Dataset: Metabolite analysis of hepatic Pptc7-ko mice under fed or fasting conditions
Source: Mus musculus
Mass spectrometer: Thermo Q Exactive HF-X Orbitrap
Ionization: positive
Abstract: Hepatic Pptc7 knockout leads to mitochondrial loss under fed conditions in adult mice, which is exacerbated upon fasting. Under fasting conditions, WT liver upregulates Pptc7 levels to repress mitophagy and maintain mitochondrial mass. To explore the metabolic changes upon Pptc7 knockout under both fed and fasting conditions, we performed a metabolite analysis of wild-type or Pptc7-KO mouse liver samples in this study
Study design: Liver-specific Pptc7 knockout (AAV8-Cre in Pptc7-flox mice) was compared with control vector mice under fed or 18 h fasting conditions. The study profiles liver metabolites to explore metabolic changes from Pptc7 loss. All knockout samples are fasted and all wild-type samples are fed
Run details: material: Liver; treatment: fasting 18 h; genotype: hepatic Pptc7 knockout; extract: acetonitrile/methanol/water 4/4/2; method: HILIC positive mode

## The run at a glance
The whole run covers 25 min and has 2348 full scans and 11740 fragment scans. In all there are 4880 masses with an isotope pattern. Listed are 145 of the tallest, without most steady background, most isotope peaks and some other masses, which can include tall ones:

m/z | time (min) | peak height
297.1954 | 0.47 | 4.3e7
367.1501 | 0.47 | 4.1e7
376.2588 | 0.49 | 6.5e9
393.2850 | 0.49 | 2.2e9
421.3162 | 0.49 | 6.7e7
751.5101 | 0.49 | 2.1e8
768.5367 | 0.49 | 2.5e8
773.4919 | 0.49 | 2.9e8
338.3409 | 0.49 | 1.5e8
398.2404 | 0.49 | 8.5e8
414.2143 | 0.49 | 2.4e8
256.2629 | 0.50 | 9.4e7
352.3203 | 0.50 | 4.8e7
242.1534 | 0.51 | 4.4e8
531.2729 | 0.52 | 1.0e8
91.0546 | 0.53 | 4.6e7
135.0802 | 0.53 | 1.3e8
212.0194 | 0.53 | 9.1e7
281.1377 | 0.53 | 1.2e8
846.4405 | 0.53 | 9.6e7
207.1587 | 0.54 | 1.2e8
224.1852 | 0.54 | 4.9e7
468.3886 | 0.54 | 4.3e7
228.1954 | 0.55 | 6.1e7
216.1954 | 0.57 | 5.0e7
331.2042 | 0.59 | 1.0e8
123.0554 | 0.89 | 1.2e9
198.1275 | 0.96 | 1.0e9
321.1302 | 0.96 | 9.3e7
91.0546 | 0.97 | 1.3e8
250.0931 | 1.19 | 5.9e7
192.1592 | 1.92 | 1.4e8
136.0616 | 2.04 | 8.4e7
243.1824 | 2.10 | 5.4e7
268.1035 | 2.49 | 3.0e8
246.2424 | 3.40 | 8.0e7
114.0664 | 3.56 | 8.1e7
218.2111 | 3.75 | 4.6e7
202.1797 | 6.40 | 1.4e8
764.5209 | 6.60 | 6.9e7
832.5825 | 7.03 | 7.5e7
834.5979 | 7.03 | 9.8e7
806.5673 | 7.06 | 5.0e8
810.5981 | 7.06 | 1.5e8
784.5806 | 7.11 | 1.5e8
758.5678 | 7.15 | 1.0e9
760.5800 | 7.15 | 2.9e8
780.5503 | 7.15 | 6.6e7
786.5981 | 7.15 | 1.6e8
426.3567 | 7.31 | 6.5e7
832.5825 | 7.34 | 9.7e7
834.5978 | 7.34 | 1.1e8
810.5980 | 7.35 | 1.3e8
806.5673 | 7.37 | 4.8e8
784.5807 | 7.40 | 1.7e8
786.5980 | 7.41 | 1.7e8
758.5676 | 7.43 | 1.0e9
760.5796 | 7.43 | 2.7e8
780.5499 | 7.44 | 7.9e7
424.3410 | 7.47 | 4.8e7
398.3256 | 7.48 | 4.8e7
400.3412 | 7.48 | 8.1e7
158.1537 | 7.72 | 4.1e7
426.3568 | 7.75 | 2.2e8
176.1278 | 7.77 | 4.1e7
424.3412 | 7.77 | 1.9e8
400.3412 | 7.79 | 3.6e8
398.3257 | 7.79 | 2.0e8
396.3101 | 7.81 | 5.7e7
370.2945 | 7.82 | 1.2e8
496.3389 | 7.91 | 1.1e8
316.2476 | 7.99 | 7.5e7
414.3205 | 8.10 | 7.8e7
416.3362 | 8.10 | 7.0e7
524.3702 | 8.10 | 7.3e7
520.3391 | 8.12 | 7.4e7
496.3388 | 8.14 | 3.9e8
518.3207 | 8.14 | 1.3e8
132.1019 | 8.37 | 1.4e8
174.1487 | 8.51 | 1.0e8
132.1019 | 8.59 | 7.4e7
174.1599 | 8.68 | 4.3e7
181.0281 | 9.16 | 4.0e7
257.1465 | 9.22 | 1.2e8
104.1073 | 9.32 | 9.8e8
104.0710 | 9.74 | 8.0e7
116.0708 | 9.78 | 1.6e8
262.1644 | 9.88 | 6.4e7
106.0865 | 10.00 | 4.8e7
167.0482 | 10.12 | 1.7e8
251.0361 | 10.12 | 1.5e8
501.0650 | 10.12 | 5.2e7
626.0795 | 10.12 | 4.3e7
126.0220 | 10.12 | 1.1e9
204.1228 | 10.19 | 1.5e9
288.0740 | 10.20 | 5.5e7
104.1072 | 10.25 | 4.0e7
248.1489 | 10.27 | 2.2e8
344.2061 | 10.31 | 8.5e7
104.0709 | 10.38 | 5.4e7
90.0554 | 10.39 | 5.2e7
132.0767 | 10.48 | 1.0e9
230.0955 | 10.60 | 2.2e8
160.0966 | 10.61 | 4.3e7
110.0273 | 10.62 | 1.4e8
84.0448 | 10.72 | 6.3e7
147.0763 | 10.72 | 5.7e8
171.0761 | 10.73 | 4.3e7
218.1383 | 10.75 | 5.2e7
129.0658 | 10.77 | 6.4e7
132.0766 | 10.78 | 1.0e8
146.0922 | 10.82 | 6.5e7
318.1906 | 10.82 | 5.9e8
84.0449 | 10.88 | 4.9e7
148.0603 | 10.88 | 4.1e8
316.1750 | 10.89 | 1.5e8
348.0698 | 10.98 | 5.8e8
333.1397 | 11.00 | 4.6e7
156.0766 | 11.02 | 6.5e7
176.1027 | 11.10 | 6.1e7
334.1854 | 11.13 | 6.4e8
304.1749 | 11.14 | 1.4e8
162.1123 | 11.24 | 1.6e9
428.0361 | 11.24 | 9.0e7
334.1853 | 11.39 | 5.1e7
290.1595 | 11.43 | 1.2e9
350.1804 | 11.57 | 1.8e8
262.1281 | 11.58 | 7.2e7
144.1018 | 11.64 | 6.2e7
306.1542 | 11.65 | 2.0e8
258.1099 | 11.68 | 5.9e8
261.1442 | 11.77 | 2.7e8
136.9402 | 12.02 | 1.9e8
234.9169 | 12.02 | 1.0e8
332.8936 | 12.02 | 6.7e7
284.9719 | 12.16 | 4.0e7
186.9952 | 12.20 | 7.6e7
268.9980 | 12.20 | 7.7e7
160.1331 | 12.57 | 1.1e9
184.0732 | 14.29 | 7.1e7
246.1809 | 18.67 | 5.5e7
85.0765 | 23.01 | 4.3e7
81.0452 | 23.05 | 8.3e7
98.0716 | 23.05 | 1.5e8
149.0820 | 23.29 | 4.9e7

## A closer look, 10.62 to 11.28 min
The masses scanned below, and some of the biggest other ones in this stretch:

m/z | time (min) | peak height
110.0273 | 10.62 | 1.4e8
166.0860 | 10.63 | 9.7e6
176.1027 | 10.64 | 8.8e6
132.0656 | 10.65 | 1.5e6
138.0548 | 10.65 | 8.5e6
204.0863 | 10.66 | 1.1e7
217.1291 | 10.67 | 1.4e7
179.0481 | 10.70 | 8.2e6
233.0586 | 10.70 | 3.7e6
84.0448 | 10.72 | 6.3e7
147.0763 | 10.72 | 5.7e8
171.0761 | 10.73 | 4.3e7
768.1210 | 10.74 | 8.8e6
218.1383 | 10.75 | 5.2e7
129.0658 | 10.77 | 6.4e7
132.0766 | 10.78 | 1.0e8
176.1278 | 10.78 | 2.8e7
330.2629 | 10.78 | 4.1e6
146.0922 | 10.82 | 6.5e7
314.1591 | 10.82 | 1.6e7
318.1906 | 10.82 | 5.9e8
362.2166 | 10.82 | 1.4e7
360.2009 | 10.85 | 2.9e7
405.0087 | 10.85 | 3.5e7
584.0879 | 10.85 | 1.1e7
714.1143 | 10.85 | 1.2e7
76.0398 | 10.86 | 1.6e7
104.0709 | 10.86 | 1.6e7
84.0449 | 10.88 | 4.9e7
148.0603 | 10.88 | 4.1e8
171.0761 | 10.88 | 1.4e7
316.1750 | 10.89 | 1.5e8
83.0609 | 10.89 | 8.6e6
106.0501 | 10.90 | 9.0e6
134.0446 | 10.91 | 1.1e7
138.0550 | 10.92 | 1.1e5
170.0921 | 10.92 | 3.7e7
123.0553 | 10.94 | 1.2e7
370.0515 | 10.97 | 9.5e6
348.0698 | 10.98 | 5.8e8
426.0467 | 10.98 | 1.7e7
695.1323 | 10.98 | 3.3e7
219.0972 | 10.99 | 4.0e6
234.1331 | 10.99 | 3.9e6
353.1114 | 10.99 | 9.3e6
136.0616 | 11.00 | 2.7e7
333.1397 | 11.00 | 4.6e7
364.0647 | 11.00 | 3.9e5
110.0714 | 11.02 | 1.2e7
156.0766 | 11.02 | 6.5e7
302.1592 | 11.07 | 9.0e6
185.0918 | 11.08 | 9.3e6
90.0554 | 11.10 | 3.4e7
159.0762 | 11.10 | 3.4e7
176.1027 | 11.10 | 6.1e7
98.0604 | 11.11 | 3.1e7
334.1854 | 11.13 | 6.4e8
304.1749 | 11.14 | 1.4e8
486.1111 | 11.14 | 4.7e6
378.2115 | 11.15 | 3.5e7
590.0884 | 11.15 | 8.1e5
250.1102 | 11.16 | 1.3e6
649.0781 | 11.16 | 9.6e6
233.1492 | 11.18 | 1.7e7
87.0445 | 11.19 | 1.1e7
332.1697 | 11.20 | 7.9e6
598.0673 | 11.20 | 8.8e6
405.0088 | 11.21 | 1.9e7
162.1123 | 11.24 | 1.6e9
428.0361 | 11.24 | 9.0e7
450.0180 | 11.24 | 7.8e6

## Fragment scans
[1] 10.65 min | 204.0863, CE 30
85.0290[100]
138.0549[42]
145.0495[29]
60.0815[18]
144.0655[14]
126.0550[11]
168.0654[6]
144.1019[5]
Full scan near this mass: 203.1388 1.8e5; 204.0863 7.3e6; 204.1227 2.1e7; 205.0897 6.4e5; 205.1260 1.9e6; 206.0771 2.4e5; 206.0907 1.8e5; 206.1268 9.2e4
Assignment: The ion is C8H14NO5+.
Fragment ions: 168.0654 C8H10NO3+ loss of 2 H2O; 145.0495 C6H9O4+ loss of C2H5NO; 144.0655 C6H10NO3+ loss of C2H4O2; 138.0549 C7H8NO2+; 126.0550 C6H8NO2+ loss of C2H6O3; 85.0290 C4H5O2+; 60.0815 C3H10N+

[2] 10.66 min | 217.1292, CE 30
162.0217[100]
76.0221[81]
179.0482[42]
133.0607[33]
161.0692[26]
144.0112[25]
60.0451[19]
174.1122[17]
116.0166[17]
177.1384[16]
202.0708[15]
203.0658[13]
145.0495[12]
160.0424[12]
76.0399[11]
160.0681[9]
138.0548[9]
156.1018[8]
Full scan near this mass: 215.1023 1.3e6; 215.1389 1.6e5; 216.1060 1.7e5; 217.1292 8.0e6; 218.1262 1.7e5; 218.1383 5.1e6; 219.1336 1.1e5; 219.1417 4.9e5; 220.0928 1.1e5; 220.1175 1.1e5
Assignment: The ion is C8H17N4O3+. Another ion of the same compound would help confirm this. Much of the strong signal is not assigned to this ion.

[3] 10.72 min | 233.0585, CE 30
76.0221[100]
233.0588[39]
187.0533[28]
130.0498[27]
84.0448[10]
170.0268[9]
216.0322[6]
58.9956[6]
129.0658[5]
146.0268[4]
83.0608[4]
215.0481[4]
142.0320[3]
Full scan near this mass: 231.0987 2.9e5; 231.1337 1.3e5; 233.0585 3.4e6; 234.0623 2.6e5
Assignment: The ion is C8H13N2O4S+.
Fragment ions: 233.0588 precursor; 216.0322 C8H10NO4S+ loss of NH3; 187.0533 C7H11N2O2S+ loss of CH2O2; 170.0268 C7H8NO2S+ loss of CH5NO2; 146.0268 C5H8NO2S+ loss of C3H5NO2; 130.0498 C5H8NO3+; 129.0658 C5H9N2O2+; 84.0448 C4H6NO+; 76.0221 C2H6NS+; 58.9956 C2H3S+

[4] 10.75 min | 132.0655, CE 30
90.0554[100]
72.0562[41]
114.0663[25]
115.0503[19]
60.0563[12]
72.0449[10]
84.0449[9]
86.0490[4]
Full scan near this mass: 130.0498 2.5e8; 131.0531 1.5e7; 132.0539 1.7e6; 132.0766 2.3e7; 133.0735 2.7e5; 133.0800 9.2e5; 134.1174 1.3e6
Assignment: C5H10NO3+; most likely C5H9NO3 as [M+H]+. No structure assigned.
Chance of each structure for C5H9NO3 [M+H]+: N-acetylalanine, CC(=O)NC(C)C(=O)O (40%); N-Acetyl-beta-alanine, CC(=O)NCCC(=O)O (16%); other (44%)
Fragment ions: 90.0554 C3H8NO2+ loss of C2H2O; 84.0449 C4H6NO+ loss of CH4O2; 72.0449 C3H6NO+ loss of C2H4O2

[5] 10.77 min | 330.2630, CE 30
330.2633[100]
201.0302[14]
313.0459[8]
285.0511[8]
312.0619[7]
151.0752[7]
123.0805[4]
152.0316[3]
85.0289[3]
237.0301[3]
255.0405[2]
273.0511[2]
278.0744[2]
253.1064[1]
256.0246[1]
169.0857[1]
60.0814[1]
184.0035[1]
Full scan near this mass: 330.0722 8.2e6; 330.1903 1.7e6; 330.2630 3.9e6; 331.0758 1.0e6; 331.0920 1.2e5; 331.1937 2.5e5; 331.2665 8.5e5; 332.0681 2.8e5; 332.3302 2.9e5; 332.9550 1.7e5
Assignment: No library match. No formula scored well. Small ions: 123.0805 C8H11O+, 85.0289 C4H5O2+. Possible markers: 85.0289 (the acylcarnitine marker). The spectrum may be mixed.

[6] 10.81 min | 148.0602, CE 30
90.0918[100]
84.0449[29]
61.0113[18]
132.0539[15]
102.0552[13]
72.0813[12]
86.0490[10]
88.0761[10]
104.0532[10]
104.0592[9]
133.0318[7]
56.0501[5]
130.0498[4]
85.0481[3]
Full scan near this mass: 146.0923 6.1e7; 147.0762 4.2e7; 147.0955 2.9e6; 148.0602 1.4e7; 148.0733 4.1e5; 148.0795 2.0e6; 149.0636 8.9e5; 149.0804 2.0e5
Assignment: C5H10NO4+; most likely C5H9NO4 as [M+H]+. No structure assigned. Much of the strong signal is not assigned to this ion.

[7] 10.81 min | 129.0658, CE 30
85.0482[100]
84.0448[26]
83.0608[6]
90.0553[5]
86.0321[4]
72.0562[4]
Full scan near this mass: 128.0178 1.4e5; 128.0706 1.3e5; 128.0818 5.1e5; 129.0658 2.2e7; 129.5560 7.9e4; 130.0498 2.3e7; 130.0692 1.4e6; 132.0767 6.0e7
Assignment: Tentative composition C5H9N2O2+. Much of the strong signal is not assigned to this ion.

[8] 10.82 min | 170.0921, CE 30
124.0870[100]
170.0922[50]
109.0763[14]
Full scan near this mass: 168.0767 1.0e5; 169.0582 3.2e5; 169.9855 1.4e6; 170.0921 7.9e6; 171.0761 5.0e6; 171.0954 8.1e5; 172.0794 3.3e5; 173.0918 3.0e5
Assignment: Tentatively 1-Methyl-L-histidine, Cn1cnc(CC(N)C(=O)O)c1 (C7H11N3O2, [M+H]+). Class: Carboxylic acids and derivatives.
Chance of each structure for C7H11N3O2 [M+H]+: 1-Methyl-L-histidine, Cn1cnc(CC(N)C(=O)O)c1 (60%); 3-methylhistidine, Cn1cncc1CC(N)C(=O)O (4%); other (36%)
Fragment ions: 170.0922 precursor; 124.0870 C6H10N3+ loss of CH2O2; 109.0763 C6H9N2+ loss of CH3NO2

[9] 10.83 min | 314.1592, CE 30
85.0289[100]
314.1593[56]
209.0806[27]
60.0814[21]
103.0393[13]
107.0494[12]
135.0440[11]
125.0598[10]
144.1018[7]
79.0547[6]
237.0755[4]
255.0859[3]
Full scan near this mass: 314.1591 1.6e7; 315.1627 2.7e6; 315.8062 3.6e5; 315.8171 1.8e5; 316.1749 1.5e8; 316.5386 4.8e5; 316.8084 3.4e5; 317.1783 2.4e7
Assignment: The ion is C15H24NO6+. Class: Fatty Acyls.
Fragment ions: 314.1593 precursor; 237.0755 C12H13O5+; 209.0806 C11H13O4+; 144.1018 C7H14NO2+; 135.0440 C8H7O2+; 125.0598 C7H9O2+; 107.0494 C7H7O+; 103.0393 C4H7O3+; 85.0289 C4H5O2+; 79.0547 C6H7+; 60.0814 C3H10N+

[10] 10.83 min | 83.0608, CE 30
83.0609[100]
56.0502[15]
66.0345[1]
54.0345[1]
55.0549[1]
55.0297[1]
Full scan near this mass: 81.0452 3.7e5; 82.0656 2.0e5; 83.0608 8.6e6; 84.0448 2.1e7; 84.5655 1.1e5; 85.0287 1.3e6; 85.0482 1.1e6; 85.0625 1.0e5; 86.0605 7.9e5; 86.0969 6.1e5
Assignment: C4H7N2+; most likely C4H6N2 as [M+H]+. No structure assigned.
Chance of each structure for C4H6N2 [M+H]+: Fomepizole, Cc1cn[nH]c1 (12%); 4-methylimidazole, Cc1cnc[nH]1 (6%); 1-Methylimidazole, Cn1ccnc1 (5%); 2-Methylimidazole, Cc1ncc[nH]1 (4%); other (73%)
Fragment ions: 83.0609 precursor; 66.0345 C4H4N+ loss of NH3; 56.0502 C3H6N+ loss of HCN; 55.0297 C2H3N2+ loss of C2H4; 54.0345 C3H4N+ loss of CH3N

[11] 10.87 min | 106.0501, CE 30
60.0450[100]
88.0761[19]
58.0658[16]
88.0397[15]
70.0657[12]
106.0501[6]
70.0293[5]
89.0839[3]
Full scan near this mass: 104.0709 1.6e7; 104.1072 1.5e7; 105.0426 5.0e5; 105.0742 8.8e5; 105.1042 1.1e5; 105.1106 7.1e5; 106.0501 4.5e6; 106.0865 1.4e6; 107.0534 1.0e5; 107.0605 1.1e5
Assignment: Likely SERINE, NC(CO)C(=O)O (C3H7NO3, [M+H]+).
Chance of each structure for C3H7NO3 [M+H]+: SERINE, NC(CO)C(=O)O (85%); other (15%)
Fragment ions: 106.0501 precursor; 88.0397 C3H6NO2+ loss of H2O; 70.0293 C3H4NO+ loss of 2 H2O; 60.0450 C2H6NO+ loss of CH2O2

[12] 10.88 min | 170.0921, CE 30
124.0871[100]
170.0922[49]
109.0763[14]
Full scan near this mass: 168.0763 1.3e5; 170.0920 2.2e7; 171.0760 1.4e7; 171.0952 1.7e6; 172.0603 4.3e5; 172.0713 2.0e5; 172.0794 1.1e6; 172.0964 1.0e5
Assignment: Likely 1-Methyl-L-histidine, Cn1cnc(CC(N)C(=O)O)c1 (C7H11N3O2, [M+H]+).
Chance of each structure for C7H11N3O2 [M+H]+: 1-Methyl-L-histidine, Cn1cnc(CC(N)C(=O)O)c1 (75%); 2-amino-3-(2-methyl-1H-imidazol-5-yl)propanoic acid, Cc1ncc(CC(N)C(=O)O)[nH]1 (3%); other (22%)
Fragment ions: 170.0922 precursor; 124.0871 C6H10N3+ loss of CH2O2; 109.0763 C6H9N2+ loss of CH3NO2

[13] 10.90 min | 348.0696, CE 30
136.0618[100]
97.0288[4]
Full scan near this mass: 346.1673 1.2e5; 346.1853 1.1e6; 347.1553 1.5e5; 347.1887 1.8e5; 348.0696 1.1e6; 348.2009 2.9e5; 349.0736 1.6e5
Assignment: Likely adenosine 5'-monophosphate, Nc1ncnc2c1ncn2C1OC(COP(=O)(O)O)C(O)C1O (C10H14N5O7P, [M+H]+).
Chance of each structure for C10H14N5O7P [M+H]+: adenosine 5'-monophosphate, Nc1ncnc2c1ncn2C1OC(COP(=O)(O)O)C(O)C1O (79%); 2'-Adenylic acid, Nc1ncnc2c1ncn2C1OC(CO)C(O)C1OP(=O)(O)O (5%); 3'-AMP, Nc1ncnc2c1ncn2C1OC(CO)C(OP(=O)(O)O)C1O (4%); 7-(5-O-phosphono-ribofuranosyl)-7H-purin-2-amine, N=c1nc2ncn(C3OC(COP(=O)(O)O)C(O)C3O)c2c[nH]1 (3%); other (9%)
Fragment ions: 136.0618 C5H6N5+ protonated adenine

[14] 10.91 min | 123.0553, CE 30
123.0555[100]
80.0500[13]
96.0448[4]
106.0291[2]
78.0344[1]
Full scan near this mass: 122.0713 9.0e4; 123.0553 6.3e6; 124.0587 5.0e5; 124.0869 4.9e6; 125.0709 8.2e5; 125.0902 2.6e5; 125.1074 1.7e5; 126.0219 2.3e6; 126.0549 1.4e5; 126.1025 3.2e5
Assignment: Tentatively Nicotinamide, NC(=O)c1cccnc1 (C6H6N2O, [M+H]+). Class: Pyridines and derivatives.
Chance of each structure for C6H6N2O [M+H]+: Nicotinamide, NC(=O)c1cccnc1 (65%); other (35%)
Fragment ions: 123.0555 precursor; 106.0291 C6H4NO+ loss of NH3; 96.0448 C5H6NO+ loss of HCN; 80.0500 C5H6N+ loss of HNCO; 78.0344 C5H4N+ loss of CH3NO

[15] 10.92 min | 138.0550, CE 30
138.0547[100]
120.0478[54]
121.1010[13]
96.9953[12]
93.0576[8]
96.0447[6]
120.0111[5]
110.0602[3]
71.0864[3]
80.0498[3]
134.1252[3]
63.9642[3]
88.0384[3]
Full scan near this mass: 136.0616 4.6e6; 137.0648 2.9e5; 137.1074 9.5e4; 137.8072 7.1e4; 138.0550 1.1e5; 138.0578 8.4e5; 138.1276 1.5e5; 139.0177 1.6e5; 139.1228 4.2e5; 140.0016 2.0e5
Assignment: The ion is C7H8NO2+. A better scan would help confirm this.

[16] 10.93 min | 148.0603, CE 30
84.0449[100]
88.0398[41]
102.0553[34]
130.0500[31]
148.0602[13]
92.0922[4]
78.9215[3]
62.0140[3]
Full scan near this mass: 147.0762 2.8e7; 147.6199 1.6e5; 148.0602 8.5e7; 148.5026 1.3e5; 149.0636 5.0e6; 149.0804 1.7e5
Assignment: Tentatively glutamic acid, NC(CCC(=O)O)C(=O)O (C5H9NO4, [M+H]+).
Chance of each structure for C5H9NO4 [M+H]+: glutamic acid, NC(CCC(=O)O)C(=O)O (51%); CC(N)(CC(=O)O)C(=O)O (8%); 3-Aminopentanedioic acid, NC(CC(=O)O)CC(=O)O (7%); N-methyl-d-aspartic acid, CNC(CC(=O)O)C(=O)O (3%); other (31%)
Fragment ions: 148.0602 precursor; 130.0500 C5H8NO3+ loss of H2O; 102.0553 C4H8NO2+ loss of CH2O2; 88.0398 C3H6NO2+ loss of C2H4O2; 84.0449 C4H6NO+ loss of CH2O2 + H2O

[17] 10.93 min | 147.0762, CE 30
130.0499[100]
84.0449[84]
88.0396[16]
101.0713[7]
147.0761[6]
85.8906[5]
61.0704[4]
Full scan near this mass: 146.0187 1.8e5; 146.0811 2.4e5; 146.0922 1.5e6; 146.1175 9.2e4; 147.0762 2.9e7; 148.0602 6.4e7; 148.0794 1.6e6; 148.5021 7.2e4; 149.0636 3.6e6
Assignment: Likely Glutamine, NC(=O)CCC(N)C(=O)O (C5H10N2O3, [M+H]+).
Chance of each structure for C5H10N2O3 [M+H]+: Glutamine, NC(=O)CCC(N)C(=O)O (90%); other (10%)
Fragment ions: 147.0761 precursor; 130.0499 C5H8NO3+ loss of NH3; 101.0713 C4H9N2O+ loss of CH2O2; 88.0396 C3H6NO2+ loss of C2H5NO; 84.0449 C4H6NO+ loss of CH5NO2

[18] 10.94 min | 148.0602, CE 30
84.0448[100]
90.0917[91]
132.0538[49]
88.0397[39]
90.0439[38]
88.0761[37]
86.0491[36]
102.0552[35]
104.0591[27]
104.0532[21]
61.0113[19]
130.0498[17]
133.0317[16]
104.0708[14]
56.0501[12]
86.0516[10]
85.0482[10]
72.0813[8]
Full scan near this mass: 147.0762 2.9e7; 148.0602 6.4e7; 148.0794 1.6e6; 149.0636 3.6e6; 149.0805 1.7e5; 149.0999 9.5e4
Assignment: C5H10NO4+; most likely C5H9NO4 as [M+H]+. No structure assigned. Much of the strong signal is not assigned to this ion.

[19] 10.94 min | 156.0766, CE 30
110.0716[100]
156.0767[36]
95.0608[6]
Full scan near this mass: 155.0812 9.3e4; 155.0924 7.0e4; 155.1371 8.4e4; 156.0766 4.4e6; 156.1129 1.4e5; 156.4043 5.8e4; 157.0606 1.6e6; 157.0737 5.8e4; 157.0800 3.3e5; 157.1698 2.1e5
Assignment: [M+H]+ of C6H9N3O2; a weak lead is histidine, NC(Cc1c[nH]cn1)C(=O)O or something close to it.
Chance of each structure for C6H9N3O2 [M+H]+: histidine, NC(Cc1c[nH]cn1)C(=O)O (47%); other (53%)
Fragment ions: 156.0767 precursor; 110.0716 C5H8N3+ loss of CH2O2; 95.0608 C5H7N2+ loss of CH3NO2

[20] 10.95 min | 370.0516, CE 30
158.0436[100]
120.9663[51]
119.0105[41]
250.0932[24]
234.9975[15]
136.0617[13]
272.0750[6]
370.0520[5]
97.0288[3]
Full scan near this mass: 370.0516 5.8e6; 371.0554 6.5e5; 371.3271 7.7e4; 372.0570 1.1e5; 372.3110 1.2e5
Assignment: Elutes with scan 13, and together they fit one molecule, C10H14N5O7P, as [M+H]+ there and [M+Na]+ here. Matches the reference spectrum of adenosine 5'-monophosphate. Formula C10H14N5O7P, ion [M+Na]+, structure OC1C(O)C(COP(=O)(O)O)OC1n1cnc2c(N)ncnc21.
Fragment ions: 370.0520 precursor; 234.9975 C5H9NaO7P+; 158.0436 C5H5N5Na+; 136.0617 C5H6N5+ protonated adenine; 119.0105 C5H4NaO2+; 97.0288 C5H5O2+

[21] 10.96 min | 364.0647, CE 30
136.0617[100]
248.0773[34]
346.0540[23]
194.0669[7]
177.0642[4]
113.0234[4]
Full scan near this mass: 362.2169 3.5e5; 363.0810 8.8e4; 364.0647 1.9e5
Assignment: C10H15N5O8P+; most likely C10H14N5O8P as [M+H]+. No structure assigned.
Chance of each structure for C10H14N5O8P [M+H]+: Fosdenopterin, Nc1nc2c(c(=O)[nH]1)NC1C(N2)OC2COP(=O)(O)OC2C1(O)O (7%); Nc1ncnc2c1ncn2C1(O)OC(COP(=O)(O)O)C(O)C1O (in silico) (3%); other (90%)
Fragment ions: 346.0540 C10H13N5O7P+ loss of H2O; 136.0617 C5H6N5+

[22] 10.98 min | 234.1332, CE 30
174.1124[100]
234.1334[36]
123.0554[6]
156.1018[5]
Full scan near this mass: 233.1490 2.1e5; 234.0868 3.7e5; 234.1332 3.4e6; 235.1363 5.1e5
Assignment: C10H20NO5+; most likely C10H19NO5 as [M+H]+. No structure assigned.
Fragment ions: 234.1334 precursor; 174.1124 C8H16NO3+ loss of C2H4O2; 156.1018 C8H14NO2+ loss of C2H6O3

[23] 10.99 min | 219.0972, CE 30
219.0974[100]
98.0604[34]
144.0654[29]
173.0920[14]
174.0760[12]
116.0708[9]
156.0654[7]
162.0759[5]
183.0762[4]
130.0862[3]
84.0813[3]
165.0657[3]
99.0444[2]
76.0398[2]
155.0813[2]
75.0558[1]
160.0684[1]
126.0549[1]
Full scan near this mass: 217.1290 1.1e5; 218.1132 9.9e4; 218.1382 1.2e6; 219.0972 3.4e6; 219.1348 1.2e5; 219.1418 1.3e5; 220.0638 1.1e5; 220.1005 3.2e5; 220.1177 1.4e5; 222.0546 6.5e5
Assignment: C8H15N2O5+; most likely C8H14N2O5 as [M+H]+. No structure assigned.
Chance of each structure for C8H14N2O5 [M+H]+: 2-[(2-aminoacetyl)amino]hexanedioic acid, NCC(=O)NC(CCCC(=O)O)C(=O)O (in silico) (16%); other (84%)
Fragment ions: 219.0974 precursor; 183.0762 C8H11N2O3+ loss of 2 H2O; 174.0760 C7H12NO4+ loss of CH3NO; 173.0920 C7H13N2O3+ loss of CH2O2; 165.0657 C8H9N2O2+ loss of 3 H2O; 162.0759 C6H12NO4+ loss of C2H3NO; 156.0654 C7H10NO3+ loss of CH5NO2; 155.0813 C7H11N2O2+ loss of CH2O2 + H2O; 144.0654 C6H10NO3+ loss of C2H5NO2; 130.0862 C6H12NO2+ loss of C2H3NO3; 116.0708 C5H10NO2+; 99.0444 C5H7O2+; 98.0604 C5H8NO+; 84.0813 C5H10N+; 76.0398 C2H6NO2+; 75.0558 C2H7N2O+

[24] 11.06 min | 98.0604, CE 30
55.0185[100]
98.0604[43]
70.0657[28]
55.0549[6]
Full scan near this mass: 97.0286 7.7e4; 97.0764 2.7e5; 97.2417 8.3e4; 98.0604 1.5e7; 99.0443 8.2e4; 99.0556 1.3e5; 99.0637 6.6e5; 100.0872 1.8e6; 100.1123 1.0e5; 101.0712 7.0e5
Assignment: The ion is C5H8NO+.
Chance of each structure: 2-azabicyclo[2.1.1]hexan-3-one, O=C1NC2CC1C2 as [M+H]+ (4%); 5-(hydroxymethyl)pyrrolidin-2-one, O=C1CCC(CO)N1 as [M+H-H2O]+ (3%); 3,4-dihydro-1H-pyridin-2-one, O=C1CCC=CN1 as [M+H]+ (3%); other (90%)
Fragment ions: 98.0604 precursor; 70.0657 C4H8N+ loss of CO; 55.0549 C4H7+ loss of HNCO; 55.0185 C3H3O+ loss of C2H5N

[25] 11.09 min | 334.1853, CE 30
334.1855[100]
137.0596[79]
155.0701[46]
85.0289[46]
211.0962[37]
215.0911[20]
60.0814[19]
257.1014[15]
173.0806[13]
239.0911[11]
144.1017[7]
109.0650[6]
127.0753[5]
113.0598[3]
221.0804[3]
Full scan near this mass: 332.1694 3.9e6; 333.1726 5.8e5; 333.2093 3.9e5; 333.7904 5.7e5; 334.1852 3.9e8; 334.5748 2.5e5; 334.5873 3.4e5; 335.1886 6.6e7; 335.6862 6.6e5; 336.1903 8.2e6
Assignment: The ion is C15H28NO7+. Class: Fatty Acyls.
Fragment ions: 334.1855 precursor; 257.1014 C12H17O6+; 239.0911 C12H15O5+; 215.0911 C10H15O5+; 173.0806 C8H13O4+; 155.0701 C8H11O3+; 144.1017 C7H14NO2+; 137.0596 C8H9O2+; 127.0753 C7H11O2+; 109.0650 C7H9O+; 85.0289 C4H5O2+; 60.0814 C3H10N+

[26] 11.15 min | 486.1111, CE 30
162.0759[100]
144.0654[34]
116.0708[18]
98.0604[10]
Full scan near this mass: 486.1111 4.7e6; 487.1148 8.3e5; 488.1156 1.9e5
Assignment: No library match. Formula candidates: C26H20N3O5S+ 0.59. The first would be C26H19N3O5S as [M+H]+. If C26H20N3O5S+: fragments: 144.0654 C6H10NO3+, 98.0604 C5H8NO+.

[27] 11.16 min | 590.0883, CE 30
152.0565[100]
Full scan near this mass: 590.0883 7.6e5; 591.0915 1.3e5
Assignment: Likely GDP-L-fucose, CC1OC(OP(=O)(O)OP(=O)(O)OCC2OC(n3cnc4c(=O)[nH]c(N)nc43)C(O)C2O)C(O)C(O)C1O or a close isomer (C16H25N5O15P2, [M+H]+).
Fragment ions: 152.0565 C5H6N5O+

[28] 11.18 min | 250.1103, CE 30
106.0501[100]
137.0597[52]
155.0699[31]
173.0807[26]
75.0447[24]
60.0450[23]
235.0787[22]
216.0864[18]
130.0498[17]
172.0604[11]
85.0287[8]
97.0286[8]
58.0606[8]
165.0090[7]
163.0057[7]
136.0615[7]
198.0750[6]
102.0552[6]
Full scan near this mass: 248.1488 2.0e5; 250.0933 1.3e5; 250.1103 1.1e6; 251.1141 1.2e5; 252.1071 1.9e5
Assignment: Tentative composition C10H18NO6+. What was isolated is the M+2 isotope of that ion.

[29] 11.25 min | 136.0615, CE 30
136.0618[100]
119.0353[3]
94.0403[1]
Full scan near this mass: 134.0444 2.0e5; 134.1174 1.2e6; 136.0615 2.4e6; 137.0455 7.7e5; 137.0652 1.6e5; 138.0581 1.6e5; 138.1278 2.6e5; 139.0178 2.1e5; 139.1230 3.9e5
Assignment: This mass peaks at the same time as that of scan 13, whose fragments include this mass, so it may be a piece broken off in the ion source. Without that clue: The ion is C5H6N5+. May be an in-source fragment.
Fragment ions: 136.0618 precursor; 119.0353 C5H3N4+ loss of NH3; 94.0403 C4H4N3+ loss of CH2N2

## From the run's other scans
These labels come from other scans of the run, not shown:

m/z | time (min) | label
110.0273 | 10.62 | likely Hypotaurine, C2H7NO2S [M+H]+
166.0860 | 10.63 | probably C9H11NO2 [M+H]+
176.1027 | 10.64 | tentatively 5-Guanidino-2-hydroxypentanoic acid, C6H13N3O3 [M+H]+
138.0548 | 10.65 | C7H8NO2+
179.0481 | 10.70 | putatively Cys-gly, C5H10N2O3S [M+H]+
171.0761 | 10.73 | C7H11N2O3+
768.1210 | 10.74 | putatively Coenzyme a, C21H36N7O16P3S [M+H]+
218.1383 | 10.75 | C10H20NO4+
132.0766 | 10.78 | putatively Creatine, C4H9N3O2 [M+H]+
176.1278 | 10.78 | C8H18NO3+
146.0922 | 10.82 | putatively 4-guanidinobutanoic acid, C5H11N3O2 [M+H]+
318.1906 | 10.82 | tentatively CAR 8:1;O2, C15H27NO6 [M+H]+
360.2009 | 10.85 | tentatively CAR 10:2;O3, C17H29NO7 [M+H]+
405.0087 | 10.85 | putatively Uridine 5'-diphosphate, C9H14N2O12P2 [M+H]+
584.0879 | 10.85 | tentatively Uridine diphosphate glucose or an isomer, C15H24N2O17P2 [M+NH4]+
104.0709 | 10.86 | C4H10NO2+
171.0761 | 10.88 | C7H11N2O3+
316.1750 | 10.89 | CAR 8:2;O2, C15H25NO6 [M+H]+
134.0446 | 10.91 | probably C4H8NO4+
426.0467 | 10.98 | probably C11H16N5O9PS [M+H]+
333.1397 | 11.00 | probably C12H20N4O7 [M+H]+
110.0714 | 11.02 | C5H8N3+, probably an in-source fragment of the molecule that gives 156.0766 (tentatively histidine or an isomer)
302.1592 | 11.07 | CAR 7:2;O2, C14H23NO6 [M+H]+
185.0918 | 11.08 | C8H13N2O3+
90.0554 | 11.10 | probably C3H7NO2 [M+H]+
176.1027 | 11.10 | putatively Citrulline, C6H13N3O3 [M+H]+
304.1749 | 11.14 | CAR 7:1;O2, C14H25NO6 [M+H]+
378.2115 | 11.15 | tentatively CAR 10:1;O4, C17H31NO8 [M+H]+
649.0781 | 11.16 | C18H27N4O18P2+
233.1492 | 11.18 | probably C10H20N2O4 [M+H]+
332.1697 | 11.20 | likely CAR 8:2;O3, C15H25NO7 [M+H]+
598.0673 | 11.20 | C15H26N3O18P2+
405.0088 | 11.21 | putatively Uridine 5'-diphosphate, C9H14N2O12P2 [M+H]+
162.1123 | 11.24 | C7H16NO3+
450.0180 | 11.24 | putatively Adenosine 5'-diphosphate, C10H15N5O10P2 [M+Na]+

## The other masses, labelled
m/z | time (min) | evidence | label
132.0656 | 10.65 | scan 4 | probably C5H9NO3 [M+H]+
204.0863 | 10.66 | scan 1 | C8H14NO5+
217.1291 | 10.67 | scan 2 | probably C8H17N4O3+ (the spectrum may be mixed)
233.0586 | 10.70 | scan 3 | C8H13N2O4S+
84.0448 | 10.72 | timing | probably an in-source fragment of the molecule that gives 147.0763 (likely Glutamine)
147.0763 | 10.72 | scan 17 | likely Glutamine, C5H10N2O3 [M+H]+
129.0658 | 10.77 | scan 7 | tentatively C5H9N2O2+ (the spectrum may be mixed)
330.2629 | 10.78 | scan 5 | unknown
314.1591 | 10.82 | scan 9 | C15H24NO6+
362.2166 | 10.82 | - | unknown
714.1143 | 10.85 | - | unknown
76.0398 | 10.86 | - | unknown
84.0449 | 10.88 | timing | probably an in-source fragment of the molecule that gives 148.0603 (tentatively glutamic acid)
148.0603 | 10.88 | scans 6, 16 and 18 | tentatively glutamic acid, C5H9NO4 [M+H]+
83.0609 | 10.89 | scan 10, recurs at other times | probably C4H6N2 [M+H]+ (perhaps background, or a peak's tail)
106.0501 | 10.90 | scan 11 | likely SERINE, C3H7NO3 [M+H]+
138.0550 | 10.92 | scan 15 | probably C7H8NO2+
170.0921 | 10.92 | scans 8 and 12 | likely 1-Methyl-L-histidine, C7H11N3O2 [M+H]+
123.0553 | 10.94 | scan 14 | tentatively Nicotinamide, C6H6N2O [M+H]+
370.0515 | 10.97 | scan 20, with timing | probably [M+Na]+ of the molecule that gives 348.0698 (likely adenosine 5'-monophosphate)
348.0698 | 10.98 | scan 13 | likely adenosine 5'-monophosphate, C10H14N5O7P [M+H]+
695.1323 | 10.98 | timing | probably [2M+H]+ of the molecule that gives 348.0698 (likely adenosine 5'-monophosphate)
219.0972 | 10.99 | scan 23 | probably C8H14N2O5 [M+H]+
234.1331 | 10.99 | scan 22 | probably C10H19NO5 [M+H]+
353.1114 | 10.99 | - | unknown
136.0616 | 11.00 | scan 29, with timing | C5H6N5+, probably an in-source fragment of the molecule that gives 348.0698 (likely adenosine 5'-monophosphate)
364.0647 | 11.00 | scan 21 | probably C10H14N5O8P [M+H]+
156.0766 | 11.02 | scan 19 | tentatively histidine or an isomer, C6H9N3O2 [M+H]+
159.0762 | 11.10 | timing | probably [M+H-NH3]+ of the molecule that gives 176.1027 (putatively Citrulline)
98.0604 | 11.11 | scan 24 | C5H8NO+
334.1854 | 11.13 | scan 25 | C15H28NO7+
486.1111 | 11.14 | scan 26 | unknown
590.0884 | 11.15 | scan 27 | likely GDP-L-fucose or an isomer, C16H25N5O15P2 [M+H]+
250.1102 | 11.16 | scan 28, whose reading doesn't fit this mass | unknown
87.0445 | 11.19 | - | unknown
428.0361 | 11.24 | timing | probably [M+H]+ of the molecule that gives 450.0180 (putatively Adenosine 5'-diphosphate)

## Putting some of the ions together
- At 10.72 min, 2 masses probably come from one molecule, likely Glutamine (C5H10N2O3): 147.0763 [M+H]+ and 84.0448 fragment.
- At 10.88 min, 2 masses probably come from one molecule, tentatively glutamic acid (C5H9NO4): 148.0603 [M+H]+ and 84.0449 fragment.
- At 10.98 min, 4 masses probably come from one molecule, likely adenosine 5'-monophosphate (C10H14N5O7P): 348.0698 [M+H]+, 370.0515 [M+Na]+, 695.1323 [2M+H]+ and 136.0616 fragment.
- At 11.02 min, 2 masses probably come from one molecule, tentatively histidine or an isomer (C6H9N3O2): 156.0766 [M+H]+ and 110.0714 fragment.
- At 11.10 min, 2 masses probably come from one molecule, putatively Citrulline (C6H13N3O3): 176.1027 [M+H]+ and 159.0762 [M+H-NH3]+.
- At 11.24 min, 2 masses probably come from one molecule, putatively Adenosine 5'-diphosphate (C10H15N5O10P2): 450.0180 [M+Na]+ and 428.0361 [M+H]+.